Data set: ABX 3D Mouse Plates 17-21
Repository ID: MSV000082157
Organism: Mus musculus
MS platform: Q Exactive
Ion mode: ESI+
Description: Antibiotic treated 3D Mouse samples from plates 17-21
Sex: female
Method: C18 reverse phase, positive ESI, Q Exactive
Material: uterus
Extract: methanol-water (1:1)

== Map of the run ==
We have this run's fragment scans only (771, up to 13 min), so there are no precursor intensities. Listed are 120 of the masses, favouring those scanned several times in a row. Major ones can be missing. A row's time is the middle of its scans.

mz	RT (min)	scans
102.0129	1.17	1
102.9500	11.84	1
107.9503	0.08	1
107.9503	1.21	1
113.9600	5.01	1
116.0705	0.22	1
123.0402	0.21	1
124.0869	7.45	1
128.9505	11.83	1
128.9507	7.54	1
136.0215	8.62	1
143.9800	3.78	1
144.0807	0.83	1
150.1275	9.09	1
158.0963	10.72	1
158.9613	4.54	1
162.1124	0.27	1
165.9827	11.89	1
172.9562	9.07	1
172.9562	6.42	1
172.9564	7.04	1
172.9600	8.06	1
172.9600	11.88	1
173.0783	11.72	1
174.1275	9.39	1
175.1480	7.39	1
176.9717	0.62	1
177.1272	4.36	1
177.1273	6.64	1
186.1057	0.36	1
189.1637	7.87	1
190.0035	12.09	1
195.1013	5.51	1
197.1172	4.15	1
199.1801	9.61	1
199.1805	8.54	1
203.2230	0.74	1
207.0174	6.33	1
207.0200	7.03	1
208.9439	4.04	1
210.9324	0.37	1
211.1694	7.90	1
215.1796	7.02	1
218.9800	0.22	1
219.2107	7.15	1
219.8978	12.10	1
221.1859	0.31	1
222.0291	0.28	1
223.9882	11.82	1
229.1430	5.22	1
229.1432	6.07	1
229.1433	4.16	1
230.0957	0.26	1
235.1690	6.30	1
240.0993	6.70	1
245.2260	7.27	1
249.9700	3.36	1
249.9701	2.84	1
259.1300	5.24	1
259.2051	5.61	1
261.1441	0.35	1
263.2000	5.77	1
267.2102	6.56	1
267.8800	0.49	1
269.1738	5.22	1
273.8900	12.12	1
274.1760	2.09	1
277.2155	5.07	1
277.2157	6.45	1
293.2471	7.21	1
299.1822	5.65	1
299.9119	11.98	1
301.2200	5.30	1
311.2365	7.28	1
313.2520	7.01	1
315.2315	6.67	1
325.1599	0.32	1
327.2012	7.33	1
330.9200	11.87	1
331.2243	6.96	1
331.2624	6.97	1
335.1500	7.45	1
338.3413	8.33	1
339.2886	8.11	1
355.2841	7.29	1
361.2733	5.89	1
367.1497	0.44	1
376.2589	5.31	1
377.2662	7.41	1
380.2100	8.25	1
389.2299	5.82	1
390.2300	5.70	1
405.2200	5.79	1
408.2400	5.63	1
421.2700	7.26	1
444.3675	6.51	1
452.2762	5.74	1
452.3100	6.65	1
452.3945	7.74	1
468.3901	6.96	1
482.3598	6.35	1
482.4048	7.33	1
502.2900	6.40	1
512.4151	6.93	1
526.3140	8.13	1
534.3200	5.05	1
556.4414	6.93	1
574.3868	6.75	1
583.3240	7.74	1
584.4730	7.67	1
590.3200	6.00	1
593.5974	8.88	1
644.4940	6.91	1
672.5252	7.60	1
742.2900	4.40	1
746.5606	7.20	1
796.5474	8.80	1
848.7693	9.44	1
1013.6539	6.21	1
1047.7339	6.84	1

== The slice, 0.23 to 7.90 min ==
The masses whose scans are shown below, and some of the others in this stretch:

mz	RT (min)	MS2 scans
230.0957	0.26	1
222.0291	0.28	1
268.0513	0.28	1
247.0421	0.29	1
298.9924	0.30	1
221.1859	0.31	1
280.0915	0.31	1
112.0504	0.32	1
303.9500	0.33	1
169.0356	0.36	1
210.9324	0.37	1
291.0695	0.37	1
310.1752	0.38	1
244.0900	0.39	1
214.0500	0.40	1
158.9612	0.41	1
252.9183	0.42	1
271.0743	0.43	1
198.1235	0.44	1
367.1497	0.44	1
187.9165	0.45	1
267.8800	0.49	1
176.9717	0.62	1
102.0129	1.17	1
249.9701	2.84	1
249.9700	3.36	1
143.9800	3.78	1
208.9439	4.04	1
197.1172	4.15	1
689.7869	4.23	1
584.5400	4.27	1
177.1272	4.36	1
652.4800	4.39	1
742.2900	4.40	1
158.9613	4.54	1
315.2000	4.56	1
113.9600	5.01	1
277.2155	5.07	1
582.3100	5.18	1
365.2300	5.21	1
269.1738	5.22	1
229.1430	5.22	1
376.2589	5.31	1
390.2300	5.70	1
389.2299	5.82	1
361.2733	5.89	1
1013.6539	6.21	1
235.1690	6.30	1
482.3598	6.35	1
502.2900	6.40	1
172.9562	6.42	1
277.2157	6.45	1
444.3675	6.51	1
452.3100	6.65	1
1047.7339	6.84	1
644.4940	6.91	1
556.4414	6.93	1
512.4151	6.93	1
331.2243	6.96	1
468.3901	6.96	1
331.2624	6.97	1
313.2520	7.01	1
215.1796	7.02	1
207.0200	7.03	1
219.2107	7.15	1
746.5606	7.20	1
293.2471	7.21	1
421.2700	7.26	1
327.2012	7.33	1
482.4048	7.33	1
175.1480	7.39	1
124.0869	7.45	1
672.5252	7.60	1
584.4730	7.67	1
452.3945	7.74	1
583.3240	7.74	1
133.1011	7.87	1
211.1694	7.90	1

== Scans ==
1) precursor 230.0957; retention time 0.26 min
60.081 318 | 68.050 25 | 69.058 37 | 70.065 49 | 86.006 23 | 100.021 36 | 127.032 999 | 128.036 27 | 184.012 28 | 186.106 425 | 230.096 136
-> Ergothioneine, C9H15N3O2S, [M+H]+, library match (level 2). SMILES C[N+](C)(C)C(Cc1c[nH]c(=S)[nH]1)C(=O)[O-]. Belongs to Organic acids and derivatives / Carboxylic acids and derivatives.
Annotated peaks:
- 60.081 C3H10N+ protonated trimethylamine
- 68.050 C4H6N+
- 86.006 C3H4NS+
- 100.021 C4H6NS+
- 127.032 C5H7N2S+
- 186.106 C8H16N3S+ (CO2 lost)
- 230.096 C9H16N3O2S+ (precursor)

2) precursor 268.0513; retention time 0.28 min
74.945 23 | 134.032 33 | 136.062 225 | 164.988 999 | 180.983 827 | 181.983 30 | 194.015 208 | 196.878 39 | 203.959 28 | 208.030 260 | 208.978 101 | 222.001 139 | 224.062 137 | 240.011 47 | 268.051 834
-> Comes out with scan 1, and together they fit one molecule, C9H15N3O2S, as [M+H]+ there and [M+K]+ here. [M+K]+ of C9H15N3O2S, probably Ergothioneine, C[N+](C)(C)C(Cc1cnc([S-])[nH]1)C(=O)O. (p = 0.72). Likely class: Carboxylic acids and derivatives. This ion alone may not settle the call.
Annotated peaks:
- 164.988 C5H6KN2S+
- 180.983 C5H6KN2OS+ (C4H9NO lost)
- 194.015 C6H9KN3S+ (C3H6O2 lost)
- 208.030 C7H11KN3S+ (C2H4O2 lost)
- 208.978 C6H6KN2O2S+ (piece *C(Cc1cnc([S-])[nH]1)C(=O)O)
- 224.062 C8H15KN3S+ (CO2 lost)
- 268.051 C9H15KN3O2S+ (precursor)

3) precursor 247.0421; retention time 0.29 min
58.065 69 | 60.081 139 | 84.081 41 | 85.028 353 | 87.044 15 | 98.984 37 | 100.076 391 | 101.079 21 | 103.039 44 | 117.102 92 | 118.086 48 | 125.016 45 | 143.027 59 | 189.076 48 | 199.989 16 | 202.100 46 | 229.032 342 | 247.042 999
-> Precursor loses H2O to 229.032. Small ions: 103.039 C4H7O3+, 85.028 C4H5O2+. Commonly read as 85.028 (the acylcarnitine marker), though other structures fit. Tentative formulas, best first: C5H15N2O5S2+ 0.21.

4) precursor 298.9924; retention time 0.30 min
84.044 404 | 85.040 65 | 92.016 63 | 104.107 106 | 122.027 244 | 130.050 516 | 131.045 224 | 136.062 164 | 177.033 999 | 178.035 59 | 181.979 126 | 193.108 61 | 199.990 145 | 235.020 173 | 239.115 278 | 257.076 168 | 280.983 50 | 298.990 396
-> Small ions: 85.040 C3H5N2O+, 84.044 C4H6NO+. Commonly read as 84.044 (glutamate or glutamine fragment), though other structures fit.

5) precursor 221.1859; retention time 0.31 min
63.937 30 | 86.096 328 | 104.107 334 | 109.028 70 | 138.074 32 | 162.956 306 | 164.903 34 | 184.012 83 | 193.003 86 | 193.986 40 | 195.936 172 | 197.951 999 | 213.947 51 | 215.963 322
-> Small ions: 104.107 C5H14NO+, 86.096 C5H12N+. Commonly read as 104.107 (choline), 86.096 (leucine or isoleucine immonium), though other structures fit.

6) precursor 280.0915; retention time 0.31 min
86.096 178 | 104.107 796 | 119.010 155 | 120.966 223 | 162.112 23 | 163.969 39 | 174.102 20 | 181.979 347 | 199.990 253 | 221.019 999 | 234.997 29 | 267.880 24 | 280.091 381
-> [M+Na]+ of C8H20NO6P, probably Glycero-3-phosphocholine, C[N+](C)(C)CCOP(=O)([O-])OCC(O)CO. (p = 0.86).
Annotated peaks:
- 86.096 C5H12N+
- 104.107 C5H14NO+ choline
- 221.019 C5H11NaO6P+ (piece *CCOP(=O)([O-])OCC(O)CO)
- 280.091 C8H20NNaO6P+ (precursor)
Ranked candidates for C8H20NO6P [M+Na]+:
- Glycero-3-phosphocholine, C[N+](C)(C)CCOP(=O)([O-])OCC(O)CO (0.86)
- beta-glycerylphosphocholine, C[N+](C)(C)CCOP(=O)([O-])OC(CO)CO (0.03)
- something else (0.11)

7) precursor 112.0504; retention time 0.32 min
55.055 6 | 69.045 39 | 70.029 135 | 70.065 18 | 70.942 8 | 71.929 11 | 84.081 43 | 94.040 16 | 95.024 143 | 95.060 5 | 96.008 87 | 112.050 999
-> [M+H]+ of C4H5N3O, probably Cytosine, N=c1ccnc(O)[nH]1. (p = 0.73).
Annotated peaks:
- 69.045 C3H5N2+ (HNCO lost)
- 70.029 C3H4NO+ (CH2N2 lost)
- 94.040 C4H4N3+ (H2O lost)
- 95.024 C4H3N2O+ (NH3 lost)
- 112.050 C4H6N3O+ (precursor)
Ranked candidates for C4H5N3O [M+H]+:
- Cytosine, N=c1ccnc(O)[nH]1 (0.73)
- Isocytosine, Nc1nc(=O)cc[nH]1 (0.04)
- something else (0.23)

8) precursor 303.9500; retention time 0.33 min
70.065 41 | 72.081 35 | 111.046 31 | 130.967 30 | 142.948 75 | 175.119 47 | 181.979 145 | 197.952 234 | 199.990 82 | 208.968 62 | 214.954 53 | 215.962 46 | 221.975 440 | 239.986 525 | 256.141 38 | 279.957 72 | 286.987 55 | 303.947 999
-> Likely inorganic or metal-containing ion. (p = 0.80)

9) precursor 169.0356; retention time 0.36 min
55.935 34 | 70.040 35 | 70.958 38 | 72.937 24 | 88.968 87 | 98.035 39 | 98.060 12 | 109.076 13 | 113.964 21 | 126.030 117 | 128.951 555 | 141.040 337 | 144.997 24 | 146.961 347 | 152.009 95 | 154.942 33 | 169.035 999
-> [M+H]+ of C5H4N4O3, probably Uric acid, O=c1[nH]c(=O)c2[nH]c(O)nc2[nH]1.

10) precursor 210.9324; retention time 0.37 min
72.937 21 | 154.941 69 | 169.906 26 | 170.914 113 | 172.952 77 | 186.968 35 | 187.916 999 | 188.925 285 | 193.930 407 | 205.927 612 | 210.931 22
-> Likely inorganic or metal-containing ion. (p = 0.80)

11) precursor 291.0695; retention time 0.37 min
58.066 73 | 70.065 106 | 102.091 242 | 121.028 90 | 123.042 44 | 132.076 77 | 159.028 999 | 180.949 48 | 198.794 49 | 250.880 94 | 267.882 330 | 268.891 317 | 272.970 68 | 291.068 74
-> Tentatively Inosine, O=c1nc[nH]c2c1ncn2C1OC(CO)C(O)C1O (C10H12N4O5, [M+Na]+). (p = 0.57). Likely class: Purine nucleosides.
Annotated peaks:
- 58.066 C3H8N+
- 70.065 C4H8N+
- 121.028 C7H5O2+
- 132.076 C4H10N3O2+
- 159.028 C5H4N4NaO+
- 291.068 C10H12N4NaO5+ (precursor)
Ranked candidates for C10H12N4O5 [M+Na]+:
- Inosine, O=c1nc[nH]c2c1ncn2C1OC(CO)C(O)C1O (0.57)
- O=C1N=CN=C2C1C=NN2C1OC(CO)C(O)C1O (0.05)
- something else (0.38)

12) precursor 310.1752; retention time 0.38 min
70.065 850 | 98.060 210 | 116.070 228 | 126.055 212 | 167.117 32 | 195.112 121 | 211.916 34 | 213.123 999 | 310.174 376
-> [M+H]+ of C15H23N3O4; probably Pro-Pro-Pro, O=C(O)C1CCCN1C(=O)C1CCCN1C(=O)C1CCCN1 or a near isomer. (p = 0.79). Likely class: Polypeptides.
Annotated peaks:
- 70.065 C4H8N+
- 98.060 C5H8NO+
- 116.070 C5H10NO2+
- 126.055 C6H8NO2+
- 195.112 C10H15N2O2+
- 213.123 C10H17N2O3+ (C5H7NO lost)
- 310.174 C15H24N3O4+ (precursor)

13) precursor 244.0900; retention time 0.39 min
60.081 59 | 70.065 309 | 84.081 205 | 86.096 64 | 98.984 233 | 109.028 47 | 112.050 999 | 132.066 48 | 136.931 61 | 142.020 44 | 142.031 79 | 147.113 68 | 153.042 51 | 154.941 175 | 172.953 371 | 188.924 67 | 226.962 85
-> Best ion formula, uncertain: C7H15N3NaO5+. This ion alone may not settle the call. (p = 0.73).
Annotated peaks:
- 60.081 C3H10N+
- 70.065 C4H8N+
- 84.081 C5H10N+
- 86.096 C5H12N+
- 109.028 C6H5O2+
- 112.050 C4H6N3O+
- 132.066 C5H10NO3+
- 147.113 C6H15N2O2+ (CNNaO3 lost)

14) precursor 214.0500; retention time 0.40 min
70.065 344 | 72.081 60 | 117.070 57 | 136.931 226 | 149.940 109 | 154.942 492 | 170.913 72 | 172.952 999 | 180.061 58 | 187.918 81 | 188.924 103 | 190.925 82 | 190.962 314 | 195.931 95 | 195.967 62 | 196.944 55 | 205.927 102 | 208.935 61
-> Likely inorganic or metal-containing ion. (p = 0.80)

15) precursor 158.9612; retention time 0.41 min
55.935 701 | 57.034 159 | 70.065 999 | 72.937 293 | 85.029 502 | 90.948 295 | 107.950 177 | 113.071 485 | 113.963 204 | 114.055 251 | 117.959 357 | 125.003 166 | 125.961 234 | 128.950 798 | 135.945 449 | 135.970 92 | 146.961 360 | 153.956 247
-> Likely inorganic or metal-containing ion. (p = 0.80)

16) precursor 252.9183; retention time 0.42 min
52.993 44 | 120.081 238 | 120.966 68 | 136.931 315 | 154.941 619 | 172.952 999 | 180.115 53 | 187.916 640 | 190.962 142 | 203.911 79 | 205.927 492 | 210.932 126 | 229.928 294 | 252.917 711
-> Likely inorganic or metal-containing ion. (p = 0.80)

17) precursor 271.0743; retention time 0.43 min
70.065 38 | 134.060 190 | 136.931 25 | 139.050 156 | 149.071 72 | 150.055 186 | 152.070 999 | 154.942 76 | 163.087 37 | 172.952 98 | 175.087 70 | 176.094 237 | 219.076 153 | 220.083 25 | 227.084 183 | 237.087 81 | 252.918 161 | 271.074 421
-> Tentatively Cc1ncc(CO)c(C2NC(C(=O)O)CS2)c1O (C11H14N2O4S, [M+H]+). (p = 0.53).
Annotated peaks:
- 134.060 C8H8NO+
- 139.050 C6H7N2O2+
- 149.071 C8H9N2O+
- 150.055 C8H8NO2+
- 152.070 C8H10NO2+
- 175.087 C10H11N2O+ (CH4O3S lost)
- 176.094 C10H12N2O+•
- 219.076 C11H11N2O3+
- 227.084 C10H15N2O2S+ (CO2 lost)
- 237.087 C11H13N2O4+ (H2S lost)
- 271.074 C11H15N2O4S+ (precursor)
Ranked candidates for C11H14N2O4S [M+H]+:
- Cc1ncc(CO)c(C2NC(C(=O)O)CS2)c1O (0.53)
- Cc1ncc(CO)c(C=NC(CS)C(=O)O)c1O (in silico) (0.07)
- something else (0.40)

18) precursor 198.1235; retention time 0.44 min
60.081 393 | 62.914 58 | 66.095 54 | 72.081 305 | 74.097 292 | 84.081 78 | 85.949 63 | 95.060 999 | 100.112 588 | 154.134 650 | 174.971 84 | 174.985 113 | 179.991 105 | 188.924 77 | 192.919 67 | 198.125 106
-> Tentatively Hercynine, C[N+](C)(C)C(Cc1cnc[nH]1)C(=O)[O-] (C9H15N3O2, [M+H]+). (p = 0.65).
Annotated peaks:
- 60.081 C3H10N+
- 72.081 C4H10N+
- 74.097 C4H12N+
- 84.081 C5H10N+
- 95.060 C5H7N2+
- 100.112 C6H14N+ (C3H2N2O2 lost)
- 154.134 C8H16N3+ (CO2 lost)
- 198.125 C9H16N3O2+ (precursor)
Ranked candidates for C9H15N3O2 [M+H]+:
- Hercynine, C[N+](C)(C)C(Cc1cnc[nH]1)C(=O)[O-] (0.65)
- something else (0.35)

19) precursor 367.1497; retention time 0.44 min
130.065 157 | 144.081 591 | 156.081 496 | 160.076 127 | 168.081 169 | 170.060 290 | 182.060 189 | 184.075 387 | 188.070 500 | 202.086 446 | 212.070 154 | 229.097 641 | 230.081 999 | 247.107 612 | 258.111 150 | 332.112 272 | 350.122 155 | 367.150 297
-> Precursor loses NH3 to 350.122, H2O + NH3 to 332.112. Tentative formulas, best first: C17H23N2O7+ 0.93. Top candidate: [M+H]+ of C17H22N2O7. Under C17H23N2O7+: assigned ions: 350.122 C17H20NO7+, 332.112 C17H18NO6+, 247.107 C13H15N2O3+, 230.081 C13H12NO3+, 229.097 C13H13N2O2+, 202.086 C12H12NO2+, 188.070 C11H10NO2+, 184.075 C12H10NO+, 182.060 C12H8NO+, 170.060 C11H8NO+, 168.081 C12H10N+, 160.076 C10H10NO+, 156.081 C11H10N+, 144.081 C10H10N+, 130.065 C9H8N+.

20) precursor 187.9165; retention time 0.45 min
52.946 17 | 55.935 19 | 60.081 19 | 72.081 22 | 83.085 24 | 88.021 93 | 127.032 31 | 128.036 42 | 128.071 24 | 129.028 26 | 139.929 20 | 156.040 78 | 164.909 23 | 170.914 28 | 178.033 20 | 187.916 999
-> Likely inorganic or metal-containing ion. A better scan would help confirm this. (p = 0.78)

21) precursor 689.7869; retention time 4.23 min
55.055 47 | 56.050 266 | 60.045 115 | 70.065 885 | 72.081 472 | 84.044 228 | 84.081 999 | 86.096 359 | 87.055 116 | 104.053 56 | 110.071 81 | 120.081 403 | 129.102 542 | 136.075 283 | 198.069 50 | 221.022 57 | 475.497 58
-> Small ions: 136.075 C8H10NO+, 129.102 C6H13N2O+, 120.081 C8H10N+, 110.071 C5H8N3+, 87.055 C3H7N2O+, 86.096 C5H12N+, 84.081 C5H10N+, 84.044 C4H6NO+, 72.081 C4H10N+, 70.065 C4H8N+, 60.045 C2H6NO+, 56.050 C3H6N+. Commonly read as 136.075 (tyrosine immonium), 120.081 (phenylalanine immonium), 86.096 (leucine or isoleucine immonium), though other structures fit.

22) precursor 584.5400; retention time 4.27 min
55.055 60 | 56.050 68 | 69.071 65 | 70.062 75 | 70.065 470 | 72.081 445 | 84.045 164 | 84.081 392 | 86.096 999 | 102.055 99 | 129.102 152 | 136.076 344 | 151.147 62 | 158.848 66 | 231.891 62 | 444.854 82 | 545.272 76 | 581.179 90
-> Tentative formulas, best first: C39H70NO2+ 0.84. Under C39H70NO2+: fragment formulas: 151.147 C11H19+, 136.076 C8H10NO+, 102.055 C4H8NO2+, 86.096 C5H12N+, 84.081 C5H10N+, 84.045 C4H6NO+, 72.081 C4H10N+, 70.065 C4H8N+, 69.071 C5H9+, 56.050 C3H6N+, 55.055 C4H7+.

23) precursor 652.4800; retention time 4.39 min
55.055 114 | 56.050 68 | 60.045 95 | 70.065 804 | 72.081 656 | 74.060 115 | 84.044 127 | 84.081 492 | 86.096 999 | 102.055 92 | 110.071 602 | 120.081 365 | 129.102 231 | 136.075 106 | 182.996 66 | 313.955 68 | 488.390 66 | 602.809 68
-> Small ions: 136.075 C8H10NO+, 129.102 C6H13N2O+, 120.081 C8H10N+, 110.071 C5H8N3+, 102.055 C4H8NO2+, 86.096 C5H12N+, 84.081 C5H10N+, 84.044 C4H6NO+, 74.060 C3H8NO+, 72.081 C4H10N+, 70.065 C4H8N+, 60.045 C2H6NO+, 56.050 C3H6N+, 55.055 C4H7+. Commonly read as 120.081 (phenylalanine immonium), 110.071 (histidine immonium), 86.096 (leucine or isoleucine immonium), though other structures fit.

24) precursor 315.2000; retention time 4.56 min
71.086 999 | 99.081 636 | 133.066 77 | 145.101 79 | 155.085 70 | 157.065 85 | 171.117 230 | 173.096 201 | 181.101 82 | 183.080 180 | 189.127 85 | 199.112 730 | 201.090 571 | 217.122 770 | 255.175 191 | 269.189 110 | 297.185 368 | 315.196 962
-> Small ions: 99.081 C6H11O+, 71.086 C5H11+.

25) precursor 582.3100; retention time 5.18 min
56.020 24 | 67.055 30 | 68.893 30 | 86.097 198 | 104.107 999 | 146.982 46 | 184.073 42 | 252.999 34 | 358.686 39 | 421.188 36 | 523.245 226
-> Small ions: 104.107 C5H14NO+, 86.097 C5H12N+. Commonly read as 104.107 (choline), though other structures fit.

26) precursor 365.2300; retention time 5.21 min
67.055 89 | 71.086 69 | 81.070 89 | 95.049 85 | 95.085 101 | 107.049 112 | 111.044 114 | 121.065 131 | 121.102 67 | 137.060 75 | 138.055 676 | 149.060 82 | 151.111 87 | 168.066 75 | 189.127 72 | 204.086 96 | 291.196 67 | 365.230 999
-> Ion formula C21H33O5+; adduct and structure open. A better scan would help confirm this. (p = 0.91).
Annotated peaks:
- 67.055 C5H7+
- 71.086 C5H11+
- 81.070 C6H9+
- 95.049 C6H7O+
- 95.085 C7H11+
- 107.049 C7H7O+
- 111.044 C6H7O2+
- 121.065 C8H9O+
- 121.102 C9H13+
- 137.060 C8H9O2+
- 149.060 C9H9O2+
- 151.111 C10H15O+
- 189.127 C13H17O+
- 291.196 C18H27O3+ (C3H6O2 lost)
- 365.230 C21H33O5+ (precursor)

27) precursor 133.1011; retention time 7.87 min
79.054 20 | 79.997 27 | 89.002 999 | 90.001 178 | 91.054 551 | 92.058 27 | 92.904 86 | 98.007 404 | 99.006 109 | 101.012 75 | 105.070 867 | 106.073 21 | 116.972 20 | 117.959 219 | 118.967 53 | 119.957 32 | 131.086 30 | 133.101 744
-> Ion formula C10H13+; adduct and structure open.

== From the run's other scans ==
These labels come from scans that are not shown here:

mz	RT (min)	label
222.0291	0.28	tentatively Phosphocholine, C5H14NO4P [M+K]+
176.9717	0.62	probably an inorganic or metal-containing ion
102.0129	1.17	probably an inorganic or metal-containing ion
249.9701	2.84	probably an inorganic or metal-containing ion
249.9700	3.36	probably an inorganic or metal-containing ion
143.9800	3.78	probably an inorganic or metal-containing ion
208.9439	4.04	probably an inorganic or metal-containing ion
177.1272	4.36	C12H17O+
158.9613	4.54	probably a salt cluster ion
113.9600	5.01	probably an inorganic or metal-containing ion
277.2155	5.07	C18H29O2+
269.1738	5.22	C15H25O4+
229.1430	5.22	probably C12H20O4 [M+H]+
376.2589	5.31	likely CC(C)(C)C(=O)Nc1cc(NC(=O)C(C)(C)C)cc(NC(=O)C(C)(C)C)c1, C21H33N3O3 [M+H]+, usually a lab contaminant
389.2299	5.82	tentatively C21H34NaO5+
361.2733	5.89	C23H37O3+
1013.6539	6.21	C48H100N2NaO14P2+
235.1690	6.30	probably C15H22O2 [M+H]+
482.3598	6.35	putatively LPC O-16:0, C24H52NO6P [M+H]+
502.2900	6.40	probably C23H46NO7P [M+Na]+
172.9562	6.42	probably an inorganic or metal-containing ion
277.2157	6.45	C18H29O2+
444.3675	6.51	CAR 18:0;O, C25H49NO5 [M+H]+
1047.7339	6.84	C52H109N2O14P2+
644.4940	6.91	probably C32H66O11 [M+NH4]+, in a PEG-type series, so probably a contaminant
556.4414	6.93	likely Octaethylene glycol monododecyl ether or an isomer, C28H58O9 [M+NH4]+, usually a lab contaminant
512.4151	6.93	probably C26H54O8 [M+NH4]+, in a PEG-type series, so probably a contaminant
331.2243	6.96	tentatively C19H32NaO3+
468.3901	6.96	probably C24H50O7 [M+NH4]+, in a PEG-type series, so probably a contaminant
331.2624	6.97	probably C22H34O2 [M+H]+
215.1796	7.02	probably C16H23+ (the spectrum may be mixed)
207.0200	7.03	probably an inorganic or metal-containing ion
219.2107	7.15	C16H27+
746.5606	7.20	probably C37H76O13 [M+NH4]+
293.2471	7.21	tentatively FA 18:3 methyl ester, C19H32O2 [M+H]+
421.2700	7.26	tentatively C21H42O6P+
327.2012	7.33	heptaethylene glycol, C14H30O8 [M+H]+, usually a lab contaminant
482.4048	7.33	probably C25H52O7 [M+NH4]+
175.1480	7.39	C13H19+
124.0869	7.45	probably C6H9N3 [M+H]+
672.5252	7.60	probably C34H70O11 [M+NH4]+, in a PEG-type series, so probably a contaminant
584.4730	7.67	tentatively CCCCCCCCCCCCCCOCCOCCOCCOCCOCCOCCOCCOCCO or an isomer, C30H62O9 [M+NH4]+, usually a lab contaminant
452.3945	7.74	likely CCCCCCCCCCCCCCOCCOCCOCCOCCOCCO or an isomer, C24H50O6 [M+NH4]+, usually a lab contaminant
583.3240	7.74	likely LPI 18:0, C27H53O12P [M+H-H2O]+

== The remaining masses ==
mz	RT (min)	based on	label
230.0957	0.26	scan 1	putatively Ergothioneine, C9H15N3O2S [M+H]+
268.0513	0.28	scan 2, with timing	probably [M+K]+ of the molecule that gives 230.0957 (putatively Ergothioneine)
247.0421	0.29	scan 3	unknown
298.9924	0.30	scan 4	unknown
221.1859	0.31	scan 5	unknown
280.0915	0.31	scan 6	likely Glycero-3-phosphocholine, C8H20NO6P [M+Na]+
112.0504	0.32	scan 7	likely Cytosine, C4H5N3O [M+H]+
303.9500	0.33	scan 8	probably an inorganic or metal-containing ion
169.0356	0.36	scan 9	likely Uric acid, C5H4N4O3 [M+H]+
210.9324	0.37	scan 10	probably an inorganic or metal-containing ion
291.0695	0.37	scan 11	tentatively Inosine, C10H12N4O5 [M+Na]+
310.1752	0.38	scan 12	likely Pro-Pro-Pro or an isomer, C15H23N3O4 [M+H]+
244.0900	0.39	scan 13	tentatively C7H15N3NaO5+
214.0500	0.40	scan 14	probably an inorganic or metal-containing ion
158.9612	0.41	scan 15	probably an inorganic or metal-containing ion
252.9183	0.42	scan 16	probably an inorganic or metal-containing ion
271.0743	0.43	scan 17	tentatively Cc1ncc(CO)c(C2NC(C(=O)O)CS2)c1O, C11H14N2O4S [M+H]+
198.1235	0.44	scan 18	tentatively Hercynine, C9H15N3O2 [M+H]+
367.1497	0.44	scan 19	unknown
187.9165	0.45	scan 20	probably an inorganic or metal-containing ion
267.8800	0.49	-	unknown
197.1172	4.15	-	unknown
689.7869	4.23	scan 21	unknown
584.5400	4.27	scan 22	unknown
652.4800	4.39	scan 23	unknown
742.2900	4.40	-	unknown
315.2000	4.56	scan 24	unknown
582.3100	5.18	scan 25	unknown
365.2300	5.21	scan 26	probably C21H33O5+
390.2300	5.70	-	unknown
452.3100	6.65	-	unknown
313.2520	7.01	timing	probably [M+H-H2O]+ of the molecule that gives 331.2624 (C22H34O2)
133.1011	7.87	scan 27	probably C10H13+
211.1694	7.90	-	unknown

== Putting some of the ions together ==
- At 0.26 min, 2 masses probably come from one molecule, putatively Ergothioneine (C9H15N3O2S): 230.0957 [M+H]+ and 268.0513 [M+K]+.
- At 6.97 min, 2 masses probably come from one molecule, C22H34O2: 331.2624 [M+H]+ and 313.2520 [M+H-H2O]+.